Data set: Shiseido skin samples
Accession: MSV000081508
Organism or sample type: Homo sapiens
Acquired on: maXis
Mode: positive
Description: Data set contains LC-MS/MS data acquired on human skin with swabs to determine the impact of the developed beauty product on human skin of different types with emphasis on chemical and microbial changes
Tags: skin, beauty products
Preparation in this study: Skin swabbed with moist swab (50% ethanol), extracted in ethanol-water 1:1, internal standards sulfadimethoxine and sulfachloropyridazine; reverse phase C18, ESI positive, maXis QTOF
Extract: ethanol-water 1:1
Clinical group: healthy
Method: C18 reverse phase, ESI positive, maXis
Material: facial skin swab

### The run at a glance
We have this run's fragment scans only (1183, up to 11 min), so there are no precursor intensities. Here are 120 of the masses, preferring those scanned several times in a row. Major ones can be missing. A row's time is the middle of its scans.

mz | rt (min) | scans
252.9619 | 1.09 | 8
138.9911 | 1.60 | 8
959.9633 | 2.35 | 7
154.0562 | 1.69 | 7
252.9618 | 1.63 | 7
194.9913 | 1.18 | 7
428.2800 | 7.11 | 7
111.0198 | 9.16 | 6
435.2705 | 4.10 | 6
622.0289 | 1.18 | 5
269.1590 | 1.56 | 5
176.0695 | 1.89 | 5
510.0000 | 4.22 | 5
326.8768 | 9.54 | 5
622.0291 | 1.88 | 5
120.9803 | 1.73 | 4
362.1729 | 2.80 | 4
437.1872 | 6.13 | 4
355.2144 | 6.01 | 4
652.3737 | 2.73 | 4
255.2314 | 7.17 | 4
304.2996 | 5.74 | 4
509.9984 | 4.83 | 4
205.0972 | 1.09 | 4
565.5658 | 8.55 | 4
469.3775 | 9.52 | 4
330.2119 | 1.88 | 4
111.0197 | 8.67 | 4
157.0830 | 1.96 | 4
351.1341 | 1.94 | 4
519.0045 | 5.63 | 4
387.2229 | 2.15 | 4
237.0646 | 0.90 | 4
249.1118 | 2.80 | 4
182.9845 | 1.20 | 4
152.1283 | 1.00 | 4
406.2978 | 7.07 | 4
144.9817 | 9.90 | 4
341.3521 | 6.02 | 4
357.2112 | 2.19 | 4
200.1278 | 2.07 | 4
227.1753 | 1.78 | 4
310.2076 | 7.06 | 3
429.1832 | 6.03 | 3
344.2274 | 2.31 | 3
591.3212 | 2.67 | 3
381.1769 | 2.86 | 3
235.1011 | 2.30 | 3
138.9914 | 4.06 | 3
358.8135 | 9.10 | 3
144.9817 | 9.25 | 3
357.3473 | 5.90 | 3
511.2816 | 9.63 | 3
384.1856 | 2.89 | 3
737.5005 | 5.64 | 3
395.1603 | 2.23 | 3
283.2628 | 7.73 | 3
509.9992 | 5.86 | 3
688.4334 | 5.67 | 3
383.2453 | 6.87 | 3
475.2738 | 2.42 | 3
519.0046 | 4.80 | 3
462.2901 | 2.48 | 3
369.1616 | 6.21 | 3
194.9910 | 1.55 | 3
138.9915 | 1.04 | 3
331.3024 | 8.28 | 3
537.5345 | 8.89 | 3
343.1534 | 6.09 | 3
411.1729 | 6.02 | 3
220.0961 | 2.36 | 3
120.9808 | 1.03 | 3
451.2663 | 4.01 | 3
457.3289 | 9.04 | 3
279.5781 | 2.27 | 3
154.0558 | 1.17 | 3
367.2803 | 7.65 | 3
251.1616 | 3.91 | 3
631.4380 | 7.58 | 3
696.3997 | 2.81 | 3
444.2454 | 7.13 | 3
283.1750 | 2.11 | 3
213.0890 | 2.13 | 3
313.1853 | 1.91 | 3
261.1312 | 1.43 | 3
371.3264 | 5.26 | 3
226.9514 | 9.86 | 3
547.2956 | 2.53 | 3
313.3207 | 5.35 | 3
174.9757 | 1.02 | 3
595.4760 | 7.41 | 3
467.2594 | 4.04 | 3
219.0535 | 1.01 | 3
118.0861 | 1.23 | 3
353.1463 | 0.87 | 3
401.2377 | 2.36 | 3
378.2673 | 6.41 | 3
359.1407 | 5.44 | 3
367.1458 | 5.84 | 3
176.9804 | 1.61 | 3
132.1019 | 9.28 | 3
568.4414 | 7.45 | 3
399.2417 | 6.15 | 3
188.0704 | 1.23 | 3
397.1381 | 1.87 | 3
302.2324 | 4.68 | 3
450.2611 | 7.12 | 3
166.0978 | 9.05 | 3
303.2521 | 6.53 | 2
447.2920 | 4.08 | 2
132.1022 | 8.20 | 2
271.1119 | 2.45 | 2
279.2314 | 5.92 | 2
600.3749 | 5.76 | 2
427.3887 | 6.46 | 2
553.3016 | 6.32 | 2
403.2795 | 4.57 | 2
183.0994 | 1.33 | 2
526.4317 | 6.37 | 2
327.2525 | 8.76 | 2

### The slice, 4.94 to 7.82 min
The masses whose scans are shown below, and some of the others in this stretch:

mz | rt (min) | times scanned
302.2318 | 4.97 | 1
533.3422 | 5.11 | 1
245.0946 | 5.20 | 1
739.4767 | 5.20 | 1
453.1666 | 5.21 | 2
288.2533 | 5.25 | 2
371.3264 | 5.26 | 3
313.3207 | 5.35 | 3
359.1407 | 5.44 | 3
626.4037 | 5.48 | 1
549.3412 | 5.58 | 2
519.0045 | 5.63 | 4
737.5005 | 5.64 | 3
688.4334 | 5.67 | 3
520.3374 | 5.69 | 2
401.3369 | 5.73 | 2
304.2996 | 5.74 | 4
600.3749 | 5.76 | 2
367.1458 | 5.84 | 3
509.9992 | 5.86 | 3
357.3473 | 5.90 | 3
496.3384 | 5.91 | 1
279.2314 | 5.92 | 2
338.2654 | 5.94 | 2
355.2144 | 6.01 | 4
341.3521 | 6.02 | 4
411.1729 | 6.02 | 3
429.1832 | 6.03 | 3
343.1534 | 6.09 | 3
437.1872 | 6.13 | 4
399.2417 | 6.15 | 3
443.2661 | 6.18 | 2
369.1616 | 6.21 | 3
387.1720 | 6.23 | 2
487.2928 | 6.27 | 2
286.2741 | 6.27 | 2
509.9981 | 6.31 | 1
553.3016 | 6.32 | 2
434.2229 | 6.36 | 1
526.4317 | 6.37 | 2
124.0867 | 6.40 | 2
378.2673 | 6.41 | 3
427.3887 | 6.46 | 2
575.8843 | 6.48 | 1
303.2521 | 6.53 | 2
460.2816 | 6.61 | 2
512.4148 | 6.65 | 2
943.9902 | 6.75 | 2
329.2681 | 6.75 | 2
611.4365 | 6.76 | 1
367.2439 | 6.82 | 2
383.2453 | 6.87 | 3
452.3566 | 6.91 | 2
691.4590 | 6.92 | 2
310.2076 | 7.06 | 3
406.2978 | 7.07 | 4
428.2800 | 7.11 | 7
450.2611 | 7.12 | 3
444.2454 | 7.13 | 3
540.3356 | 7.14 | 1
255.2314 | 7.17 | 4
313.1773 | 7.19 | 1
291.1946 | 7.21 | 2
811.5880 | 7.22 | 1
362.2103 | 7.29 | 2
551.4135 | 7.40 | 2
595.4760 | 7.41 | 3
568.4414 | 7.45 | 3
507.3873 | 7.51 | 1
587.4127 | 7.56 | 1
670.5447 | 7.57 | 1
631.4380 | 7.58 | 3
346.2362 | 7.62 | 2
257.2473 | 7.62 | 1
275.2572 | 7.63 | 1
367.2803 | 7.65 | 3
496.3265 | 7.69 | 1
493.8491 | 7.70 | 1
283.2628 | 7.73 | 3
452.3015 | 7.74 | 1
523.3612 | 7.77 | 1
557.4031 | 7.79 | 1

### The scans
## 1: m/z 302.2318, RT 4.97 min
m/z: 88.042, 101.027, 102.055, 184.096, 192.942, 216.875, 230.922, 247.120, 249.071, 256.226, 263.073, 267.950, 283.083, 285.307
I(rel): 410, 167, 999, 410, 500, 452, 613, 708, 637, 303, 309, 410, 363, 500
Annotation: Composition C16H32NO4+; not identified further. A better scan would help confirm this.

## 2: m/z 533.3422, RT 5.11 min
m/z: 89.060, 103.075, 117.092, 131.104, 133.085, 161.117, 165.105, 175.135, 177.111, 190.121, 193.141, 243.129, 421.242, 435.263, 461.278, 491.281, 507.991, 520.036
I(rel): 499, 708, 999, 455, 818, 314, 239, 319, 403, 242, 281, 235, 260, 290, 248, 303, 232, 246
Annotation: By mass alone: 89.060 C4H9O2+.

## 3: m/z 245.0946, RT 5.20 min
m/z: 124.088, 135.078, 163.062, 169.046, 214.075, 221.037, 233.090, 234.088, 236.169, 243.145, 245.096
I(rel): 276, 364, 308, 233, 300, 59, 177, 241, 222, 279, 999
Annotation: Formula candidates: C13H13N2O3+, score 0.11.

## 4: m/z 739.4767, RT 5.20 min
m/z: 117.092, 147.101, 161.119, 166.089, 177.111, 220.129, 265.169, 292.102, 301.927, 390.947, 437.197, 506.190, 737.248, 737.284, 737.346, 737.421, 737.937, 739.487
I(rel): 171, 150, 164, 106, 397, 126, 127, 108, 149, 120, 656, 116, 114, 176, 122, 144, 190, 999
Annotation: No confident match or formula.

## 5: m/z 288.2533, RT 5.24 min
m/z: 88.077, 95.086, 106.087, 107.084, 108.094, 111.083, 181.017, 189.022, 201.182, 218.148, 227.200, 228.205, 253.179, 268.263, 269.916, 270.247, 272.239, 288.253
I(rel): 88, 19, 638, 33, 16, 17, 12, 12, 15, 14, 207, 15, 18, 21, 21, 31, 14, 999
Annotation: [M+H]+ of C16H33NO3: Lauryl diethanolamide, CCCCCCCCCCCC(=O)N(CCO)CCO, or an isomer much like it. (p = 0.96). Likely class: Fatty Acyls.
Fragment ions:
  m/z 288.253 C16H34NO3+ (precursor)
  m/z 227.200 C14H27O2+ (C2H7NO lost)
  m/z 107.084 C8H11+
  m/z 106.087 C4H12NO2+
  m/z 88.077 C4H10NO+
Possible structures for C16H33NO3 [M+H]+ (probability):
  0.15 Lauryl diethanolamide, CCCCCCCCCCCC(=O)N(CCO)CCO
  0.85 other

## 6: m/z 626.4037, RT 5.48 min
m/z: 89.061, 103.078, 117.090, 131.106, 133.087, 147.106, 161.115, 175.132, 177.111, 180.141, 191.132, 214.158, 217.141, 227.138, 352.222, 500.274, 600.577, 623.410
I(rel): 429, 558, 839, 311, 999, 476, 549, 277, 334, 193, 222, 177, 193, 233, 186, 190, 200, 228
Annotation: By mass alone: 89.061 C4H9O2+.

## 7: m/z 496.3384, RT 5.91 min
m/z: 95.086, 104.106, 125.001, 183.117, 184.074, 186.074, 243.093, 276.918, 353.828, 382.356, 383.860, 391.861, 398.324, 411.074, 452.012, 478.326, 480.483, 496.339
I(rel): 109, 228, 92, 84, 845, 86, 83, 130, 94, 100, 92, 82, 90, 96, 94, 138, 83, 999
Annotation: Level 3: LPC 16:0 | C24H50NO7P | [M+H]+.
Fragment ions:
  m/z 496.339 C24H51NO7P+ (precursor)
  m/z 478.326 C24H49NO6P+ (H2O lost)
  m/z 398.324 C23H44NO4+
  m/z 186.074 C8H12NO4+
  m/z 183.117 C14H15+
  m/z 125.001 C2H6O4P+
  m/z 104.106 C5H14NO+
  m/z 95.086 C7H11+

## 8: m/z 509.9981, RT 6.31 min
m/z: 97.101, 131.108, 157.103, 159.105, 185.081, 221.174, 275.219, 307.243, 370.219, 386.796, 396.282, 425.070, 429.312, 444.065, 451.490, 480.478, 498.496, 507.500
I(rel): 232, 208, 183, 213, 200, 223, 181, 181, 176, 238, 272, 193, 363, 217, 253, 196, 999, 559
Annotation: By mass alone: 97.101 C7H13+.

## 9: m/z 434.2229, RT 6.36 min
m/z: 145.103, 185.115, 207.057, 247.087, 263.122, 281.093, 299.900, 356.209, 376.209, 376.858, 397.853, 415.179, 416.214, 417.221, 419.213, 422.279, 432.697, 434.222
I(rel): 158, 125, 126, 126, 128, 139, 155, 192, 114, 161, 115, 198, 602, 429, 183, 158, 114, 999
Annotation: Mass differences fit H2O to 416.214.

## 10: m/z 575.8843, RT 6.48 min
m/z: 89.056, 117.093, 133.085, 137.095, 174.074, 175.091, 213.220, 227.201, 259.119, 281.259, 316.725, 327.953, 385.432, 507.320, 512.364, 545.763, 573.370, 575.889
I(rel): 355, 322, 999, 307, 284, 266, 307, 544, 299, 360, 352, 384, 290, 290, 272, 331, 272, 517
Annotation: By mass alone: 117.093 C6H13O2+.

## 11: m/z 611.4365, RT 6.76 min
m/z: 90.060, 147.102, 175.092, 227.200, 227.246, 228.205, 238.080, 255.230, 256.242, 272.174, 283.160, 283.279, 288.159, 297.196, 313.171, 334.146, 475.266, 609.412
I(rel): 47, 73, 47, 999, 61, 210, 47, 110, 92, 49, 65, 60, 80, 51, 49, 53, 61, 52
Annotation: Best ion formula, uncertain: C31H63O11+. Another ion of the same compound would help confirm this. (p = 0.87).
Fragment ions:
  m/z 255.230 C16H31O2+
  m/z 227.200 C14H27O2+
  m/z 147.102 C7H15O3+

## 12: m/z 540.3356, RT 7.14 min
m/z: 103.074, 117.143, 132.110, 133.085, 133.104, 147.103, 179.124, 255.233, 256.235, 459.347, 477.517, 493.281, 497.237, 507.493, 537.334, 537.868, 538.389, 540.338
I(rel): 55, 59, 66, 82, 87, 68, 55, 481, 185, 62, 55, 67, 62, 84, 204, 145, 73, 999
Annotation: No annotation.

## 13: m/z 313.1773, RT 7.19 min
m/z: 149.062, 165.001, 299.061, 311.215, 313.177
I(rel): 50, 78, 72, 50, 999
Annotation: Composition C18H26NaO3+; not identified further. Another ion of the same compound would help confirm this.

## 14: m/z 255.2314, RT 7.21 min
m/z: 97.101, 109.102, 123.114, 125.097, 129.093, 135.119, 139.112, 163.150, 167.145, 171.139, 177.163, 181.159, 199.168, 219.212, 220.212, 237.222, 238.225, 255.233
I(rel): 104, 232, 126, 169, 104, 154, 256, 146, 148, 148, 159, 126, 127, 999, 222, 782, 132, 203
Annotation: Composition C16H31O2+; not identified further. (p = 1.00).
Fragment ions:
  m/z 255.233 C16H31O2+ (precursor)
  m/z 237.222 C16H29O+ (H2O lost)
  m/z 219.212 C16H27+ (2 H2O lost)
  m/z 199.168 C12H23O2+ (C4H8 lost)
  m/z 181.159 C12H21O+ (C4H10O lost)
  m/z 177.163 C13H21+
  m/z 171.139 C10H19O2+ (C6H12 lost)
  m/z 167.145 C11H19O+ (C5H12O lost)
  m/z 139.112 C9H15O+
  m/z 135.119 C10H15+
  m/z 125.097 C8H13O+
  m/z 109.102 C8H13+
  m/z 97.101 C7H13+

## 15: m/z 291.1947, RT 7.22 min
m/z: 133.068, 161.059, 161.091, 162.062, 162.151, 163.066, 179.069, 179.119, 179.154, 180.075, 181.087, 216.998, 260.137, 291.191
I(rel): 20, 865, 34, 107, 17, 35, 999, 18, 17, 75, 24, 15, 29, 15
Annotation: [M+H]+ of C18H26O3: Octinoxate, CCCCC(CC)COC(=O)C=Cc1ccc(OC)cc1. (p = 0.99).
Fragment ions:
  m/z 179.069 C10H11O3+
  m/z 161.059 C10H9O2+
Possible structures for C18H26O3 [M+H]+ (probability):
  0.99 Octinoxate, CCCCC(CC)COC(=O)C=Cc1ccc(OC)cc1
  0.01 other

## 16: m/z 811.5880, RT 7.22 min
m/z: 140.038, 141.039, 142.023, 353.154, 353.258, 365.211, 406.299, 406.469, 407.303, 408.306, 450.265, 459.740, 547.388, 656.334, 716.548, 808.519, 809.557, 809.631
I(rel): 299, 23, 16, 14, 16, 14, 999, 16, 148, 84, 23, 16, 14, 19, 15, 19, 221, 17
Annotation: Best ion formula, uncertain: C42H87N2O8S2+. Another ion of the same compound would help confirm this. (p = 0.60).
Fragment ions:
  m/z 140.038 C3H10NO3S+

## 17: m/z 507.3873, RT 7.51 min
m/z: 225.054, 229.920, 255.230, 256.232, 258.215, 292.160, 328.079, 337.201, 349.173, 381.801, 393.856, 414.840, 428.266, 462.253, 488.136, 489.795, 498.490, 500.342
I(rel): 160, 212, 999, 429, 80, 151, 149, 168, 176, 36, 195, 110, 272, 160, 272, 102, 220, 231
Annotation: Best ion formula, uncertain: C27H55O8+. Another ion of the same compound would help confirm this. Much of the strong signal is not assigned to this ion.

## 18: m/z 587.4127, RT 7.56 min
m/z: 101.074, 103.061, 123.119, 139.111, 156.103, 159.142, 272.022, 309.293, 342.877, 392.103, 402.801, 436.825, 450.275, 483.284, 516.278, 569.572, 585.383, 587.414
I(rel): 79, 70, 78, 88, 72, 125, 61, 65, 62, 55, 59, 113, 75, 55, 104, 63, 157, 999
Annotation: Best ion formula, uncertain: C30H60NaO9+. Another ion of the same compound would help confirm this.

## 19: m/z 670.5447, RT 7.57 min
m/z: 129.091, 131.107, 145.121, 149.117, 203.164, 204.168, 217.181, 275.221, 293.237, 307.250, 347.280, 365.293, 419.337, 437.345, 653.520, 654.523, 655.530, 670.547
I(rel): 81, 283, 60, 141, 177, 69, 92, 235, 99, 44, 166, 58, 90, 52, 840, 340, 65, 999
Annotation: Mass differences fit NH3 to 653.520. Formula candidates: C42H72NO5+, score 0.60. If right, neutral C42H68O5, [M+NH4]+. If C42H72NO5+: peaks explained: 653.520 C42H69O5+, 437.345 C30H45O2+, 347.280 C19H39O5+, 307.250 C16H35O5+, 275.221 C15H31O4+, 217.181 C12H25O3+, 203.164 C11H23O3+, 149.117 C7H17O3+, 145.121 C8H17O2+, 131.107 C7H15O2+, 129.091 C7H13O2+.

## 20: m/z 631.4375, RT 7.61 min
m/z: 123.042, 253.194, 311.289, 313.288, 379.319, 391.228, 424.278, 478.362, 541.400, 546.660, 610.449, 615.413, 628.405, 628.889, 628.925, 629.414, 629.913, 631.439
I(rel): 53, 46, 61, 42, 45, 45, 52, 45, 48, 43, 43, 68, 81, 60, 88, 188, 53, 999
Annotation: Best ion formula, uncertain: C32H64NaO10+. Another ion of the same compound would help confirm this.

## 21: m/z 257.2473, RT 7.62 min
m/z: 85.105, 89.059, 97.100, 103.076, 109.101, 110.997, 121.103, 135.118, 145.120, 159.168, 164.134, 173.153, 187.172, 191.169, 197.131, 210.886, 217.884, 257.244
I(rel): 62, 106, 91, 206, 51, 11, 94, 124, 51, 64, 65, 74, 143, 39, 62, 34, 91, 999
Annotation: Formula candidates: C16H33O2+, score 0.70. If right, neutral C16H32O2, [M+H]+. If C16H33O2+: assigned ions: 187.172 C11H23O2+, 173.153 C10H21O2+, 135.118 C10H15+, 121.103 C9H13+, 109.101 C8H13+, 103.076 C5H11O2+, 97.100 C7H13+.

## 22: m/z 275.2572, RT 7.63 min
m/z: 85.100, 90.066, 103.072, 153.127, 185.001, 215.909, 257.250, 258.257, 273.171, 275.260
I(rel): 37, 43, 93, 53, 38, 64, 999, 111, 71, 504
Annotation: Likely formula C16H34O3 ([M+H]+, ion C16H35O3+). A better scan would help confirm this. (p = 0.80).
Fragment ions:
  m/z 275.260 C16H35O3+ (precursor)
  m/z 257.250 C16H33O2+ (H2O lost)

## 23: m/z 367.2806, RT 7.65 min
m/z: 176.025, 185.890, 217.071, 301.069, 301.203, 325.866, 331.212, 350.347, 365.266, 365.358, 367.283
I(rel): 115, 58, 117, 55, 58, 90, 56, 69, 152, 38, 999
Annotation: Composition C20H40NaO4+; not identified further. Another ion of the same compound would help confirm this.

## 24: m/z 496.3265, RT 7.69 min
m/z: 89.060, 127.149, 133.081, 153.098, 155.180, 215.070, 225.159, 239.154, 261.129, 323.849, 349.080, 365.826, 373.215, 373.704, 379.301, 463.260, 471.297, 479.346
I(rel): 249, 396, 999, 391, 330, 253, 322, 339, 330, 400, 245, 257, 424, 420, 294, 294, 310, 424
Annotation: By mass alone: 155.180 C11H23+, 127.149 C9H19+, 89.060 C4H9O2+.

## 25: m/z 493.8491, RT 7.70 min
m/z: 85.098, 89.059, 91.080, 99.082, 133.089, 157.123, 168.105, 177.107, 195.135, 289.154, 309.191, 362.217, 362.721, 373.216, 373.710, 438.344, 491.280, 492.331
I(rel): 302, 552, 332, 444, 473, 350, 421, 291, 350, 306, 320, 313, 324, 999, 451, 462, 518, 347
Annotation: By mass alone: 89.059 C4H9O2+.

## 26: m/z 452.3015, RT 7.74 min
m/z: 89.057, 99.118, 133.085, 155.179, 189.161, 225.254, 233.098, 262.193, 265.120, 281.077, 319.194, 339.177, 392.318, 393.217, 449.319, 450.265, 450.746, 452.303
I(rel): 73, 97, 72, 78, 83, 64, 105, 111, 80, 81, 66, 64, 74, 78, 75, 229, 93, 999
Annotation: By mass alone: 155.179 C11H23+, 99.118 C7H15+.

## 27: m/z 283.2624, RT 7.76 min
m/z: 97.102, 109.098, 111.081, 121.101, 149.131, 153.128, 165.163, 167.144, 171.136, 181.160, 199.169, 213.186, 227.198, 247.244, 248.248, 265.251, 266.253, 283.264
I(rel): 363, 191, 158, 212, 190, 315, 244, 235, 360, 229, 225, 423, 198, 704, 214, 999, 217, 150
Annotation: Likely the lipid FA 18:1 (C18H34O2, [M+H]+). (p = 0.87).
Fragment ions:
  m/z 283.264 C18H35O2+ (precursor)
  m/z 265.251 C18H33O+ (H2O lost)
  m/z 247.244 C18H31+ (2 H2O lost)
  m/z 227.198 C14H27O2+ (C4H8 lost)
  m/z 213.186 C13H25O2+ (C5H10 lost)
  m/z 199.169 C12H23O2+ (C6H12 lost)
  m/z 181.160 C12H21O+
  m/z 167.144 C11H19O+
  m/z 165.163 C12H21+
  m/z 153.128 C10H17O+
  m/z 149.131 C11H17+
  m/z 121.101 C9H13+
  m/z 111.081 C7H11O+
  m/z 97.102 C7H13+

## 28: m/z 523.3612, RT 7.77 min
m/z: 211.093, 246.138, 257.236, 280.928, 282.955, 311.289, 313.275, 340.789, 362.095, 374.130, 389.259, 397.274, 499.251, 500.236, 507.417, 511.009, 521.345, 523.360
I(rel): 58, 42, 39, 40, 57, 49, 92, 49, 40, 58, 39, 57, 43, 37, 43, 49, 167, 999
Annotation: Composition C28H52NaO7+; not identified further. Another ion of the same compound would help confirm this.

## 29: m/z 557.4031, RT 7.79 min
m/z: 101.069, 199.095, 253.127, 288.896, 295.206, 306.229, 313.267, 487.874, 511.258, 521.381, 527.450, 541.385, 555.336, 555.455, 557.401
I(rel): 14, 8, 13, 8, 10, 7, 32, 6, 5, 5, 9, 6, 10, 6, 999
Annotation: Best ion formula, uncertain: C29H58NaO8+. Another ion of the same compound would help confirm this.

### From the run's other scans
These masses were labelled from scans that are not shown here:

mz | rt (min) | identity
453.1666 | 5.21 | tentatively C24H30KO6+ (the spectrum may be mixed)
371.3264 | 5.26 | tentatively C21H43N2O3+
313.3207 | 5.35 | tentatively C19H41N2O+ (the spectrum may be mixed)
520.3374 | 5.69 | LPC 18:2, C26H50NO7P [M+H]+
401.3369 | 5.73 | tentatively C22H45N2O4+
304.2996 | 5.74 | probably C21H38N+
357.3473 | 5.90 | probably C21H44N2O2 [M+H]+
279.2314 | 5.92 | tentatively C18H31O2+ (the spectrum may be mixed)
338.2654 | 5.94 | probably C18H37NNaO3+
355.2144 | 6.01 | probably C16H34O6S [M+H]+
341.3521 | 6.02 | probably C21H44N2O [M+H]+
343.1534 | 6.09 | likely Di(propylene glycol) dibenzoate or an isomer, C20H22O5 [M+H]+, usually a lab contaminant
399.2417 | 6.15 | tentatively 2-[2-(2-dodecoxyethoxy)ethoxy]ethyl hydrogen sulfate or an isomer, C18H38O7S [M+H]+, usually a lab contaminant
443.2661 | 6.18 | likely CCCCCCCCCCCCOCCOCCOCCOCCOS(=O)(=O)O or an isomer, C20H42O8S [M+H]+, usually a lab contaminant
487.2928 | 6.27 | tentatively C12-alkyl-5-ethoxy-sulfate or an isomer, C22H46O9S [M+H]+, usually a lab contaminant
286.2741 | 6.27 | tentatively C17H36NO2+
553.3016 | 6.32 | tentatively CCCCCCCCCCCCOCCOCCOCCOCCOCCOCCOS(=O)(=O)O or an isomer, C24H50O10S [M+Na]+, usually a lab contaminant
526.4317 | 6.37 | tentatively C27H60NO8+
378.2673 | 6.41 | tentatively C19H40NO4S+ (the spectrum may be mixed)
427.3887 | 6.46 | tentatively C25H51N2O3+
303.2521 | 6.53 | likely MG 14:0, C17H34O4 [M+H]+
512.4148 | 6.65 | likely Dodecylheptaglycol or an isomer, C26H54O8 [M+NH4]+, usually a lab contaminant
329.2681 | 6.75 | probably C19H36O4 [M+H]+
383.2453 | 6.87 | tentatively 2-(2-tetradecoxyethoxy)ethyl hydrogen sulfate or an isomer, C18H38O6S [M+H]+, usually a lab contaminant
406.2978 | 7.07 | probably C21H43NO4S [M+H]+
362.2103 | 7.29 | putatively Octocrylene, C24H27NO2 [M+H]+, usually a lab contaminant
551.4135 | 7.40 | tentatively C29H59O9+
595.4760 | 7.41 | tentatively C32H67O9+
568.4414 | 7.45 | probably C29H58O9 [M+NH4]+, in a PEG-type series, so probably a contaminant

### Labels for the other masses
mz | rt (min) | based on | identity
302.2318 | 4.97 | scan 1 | probably C16H32NO4+
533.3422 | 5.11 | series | probably a PEG-type polymer or detergent, in a series with steps of C2H4O
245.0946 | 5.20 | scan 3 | not assigned
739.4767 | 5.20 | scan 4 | not assigned
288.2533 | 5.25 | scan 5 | Lauryl diethanolamide or an isomer, C16H33NO3 [M+H]+, usually a lab contaminant
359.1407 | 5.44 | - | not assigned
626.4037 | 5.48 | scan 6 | not assigned
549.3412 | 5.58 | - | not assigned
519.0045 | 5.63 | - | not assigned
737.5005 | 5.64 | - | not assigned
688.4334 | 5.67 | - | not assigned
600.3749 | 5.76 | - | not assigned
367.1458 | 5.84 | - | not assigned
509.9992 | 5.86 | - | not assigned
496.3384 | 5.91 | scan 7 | LPC 16:0, C24H50NO7P [M+H]+
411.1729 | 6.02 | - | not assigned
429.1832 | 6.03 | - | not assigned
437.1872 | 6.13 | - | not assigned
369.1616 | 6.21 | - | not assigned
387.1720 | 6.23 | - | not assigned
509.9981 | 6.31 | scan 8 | not assigned
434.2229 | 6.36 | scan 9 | not assigned
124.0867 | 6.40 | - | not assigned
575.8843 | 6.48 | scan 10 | not assigned
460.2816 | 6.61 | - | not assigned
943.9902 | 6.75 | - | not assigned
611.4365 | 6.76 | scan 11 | tentatively C31H63O11+
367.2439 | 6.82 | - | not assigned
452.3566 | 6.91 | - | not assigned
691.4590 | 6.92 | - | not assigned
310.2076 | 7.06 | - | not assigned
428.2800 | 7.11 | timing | probably [M+Na]+ of the molecule that gives 406.2978 (C21H43NO4S)
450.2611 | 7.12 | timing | probably [M+2Na-H]+ of the molecule that gives 406.2978 (C21H43NO4S)
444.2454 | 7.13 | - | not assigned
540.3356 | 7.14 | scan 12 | not assigned
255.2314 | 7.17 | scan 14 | C16H31O2+
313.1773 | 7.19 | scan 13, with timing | probably [M+Na]+ of the molecule that gives 291.1946 (Octinoxate), usually a lab contaminant
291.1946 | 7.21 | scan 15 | Octinoxate, C18H26O3 [M+H]+, usually a lab contaminant
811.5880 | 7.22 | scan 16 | tentatively C42H87N2O8S2+
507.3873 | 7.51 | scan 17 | tentatively C27H55O8+ (the spectrum may be mixed)
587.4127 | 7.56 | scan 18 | tentatively C30H60NaO9+
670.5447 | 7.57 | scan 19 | not assigned
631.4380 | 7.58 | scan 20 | tentatively C32H64NaO10+
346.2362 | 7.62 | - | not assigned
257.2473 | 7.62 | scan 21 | not assigned
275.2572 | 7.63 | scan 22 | probably C16H34O3 [M+H]+
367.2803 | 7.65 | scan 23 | probably C20H40NaO4+
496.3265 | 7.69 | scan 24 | not assigned
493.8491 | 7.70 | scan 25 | not assigned
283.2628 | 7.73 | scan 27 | likely FA 18:1, C18H34O2 [M+H]+
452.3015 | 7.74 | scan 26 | not assigned
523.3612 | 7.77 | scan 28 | probably C28H52NaO7+
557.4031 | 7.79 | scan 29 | tentatively C29H58NaO8+

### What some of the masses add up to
- At 7.07 min, 3 masses probably come from one molecule, C21H43NO4S: 406.2978 [M+H]+, 428.2800 [M+Na]+ and 450.2611 [M+2Na-H]+.
- At 7.21 min, 2 masses probably come from one molecule, Octinoxate (C18H26O3), usually a lab contaminant: 291.1946 [M+H]+ and 313.1773 [M+Na]+.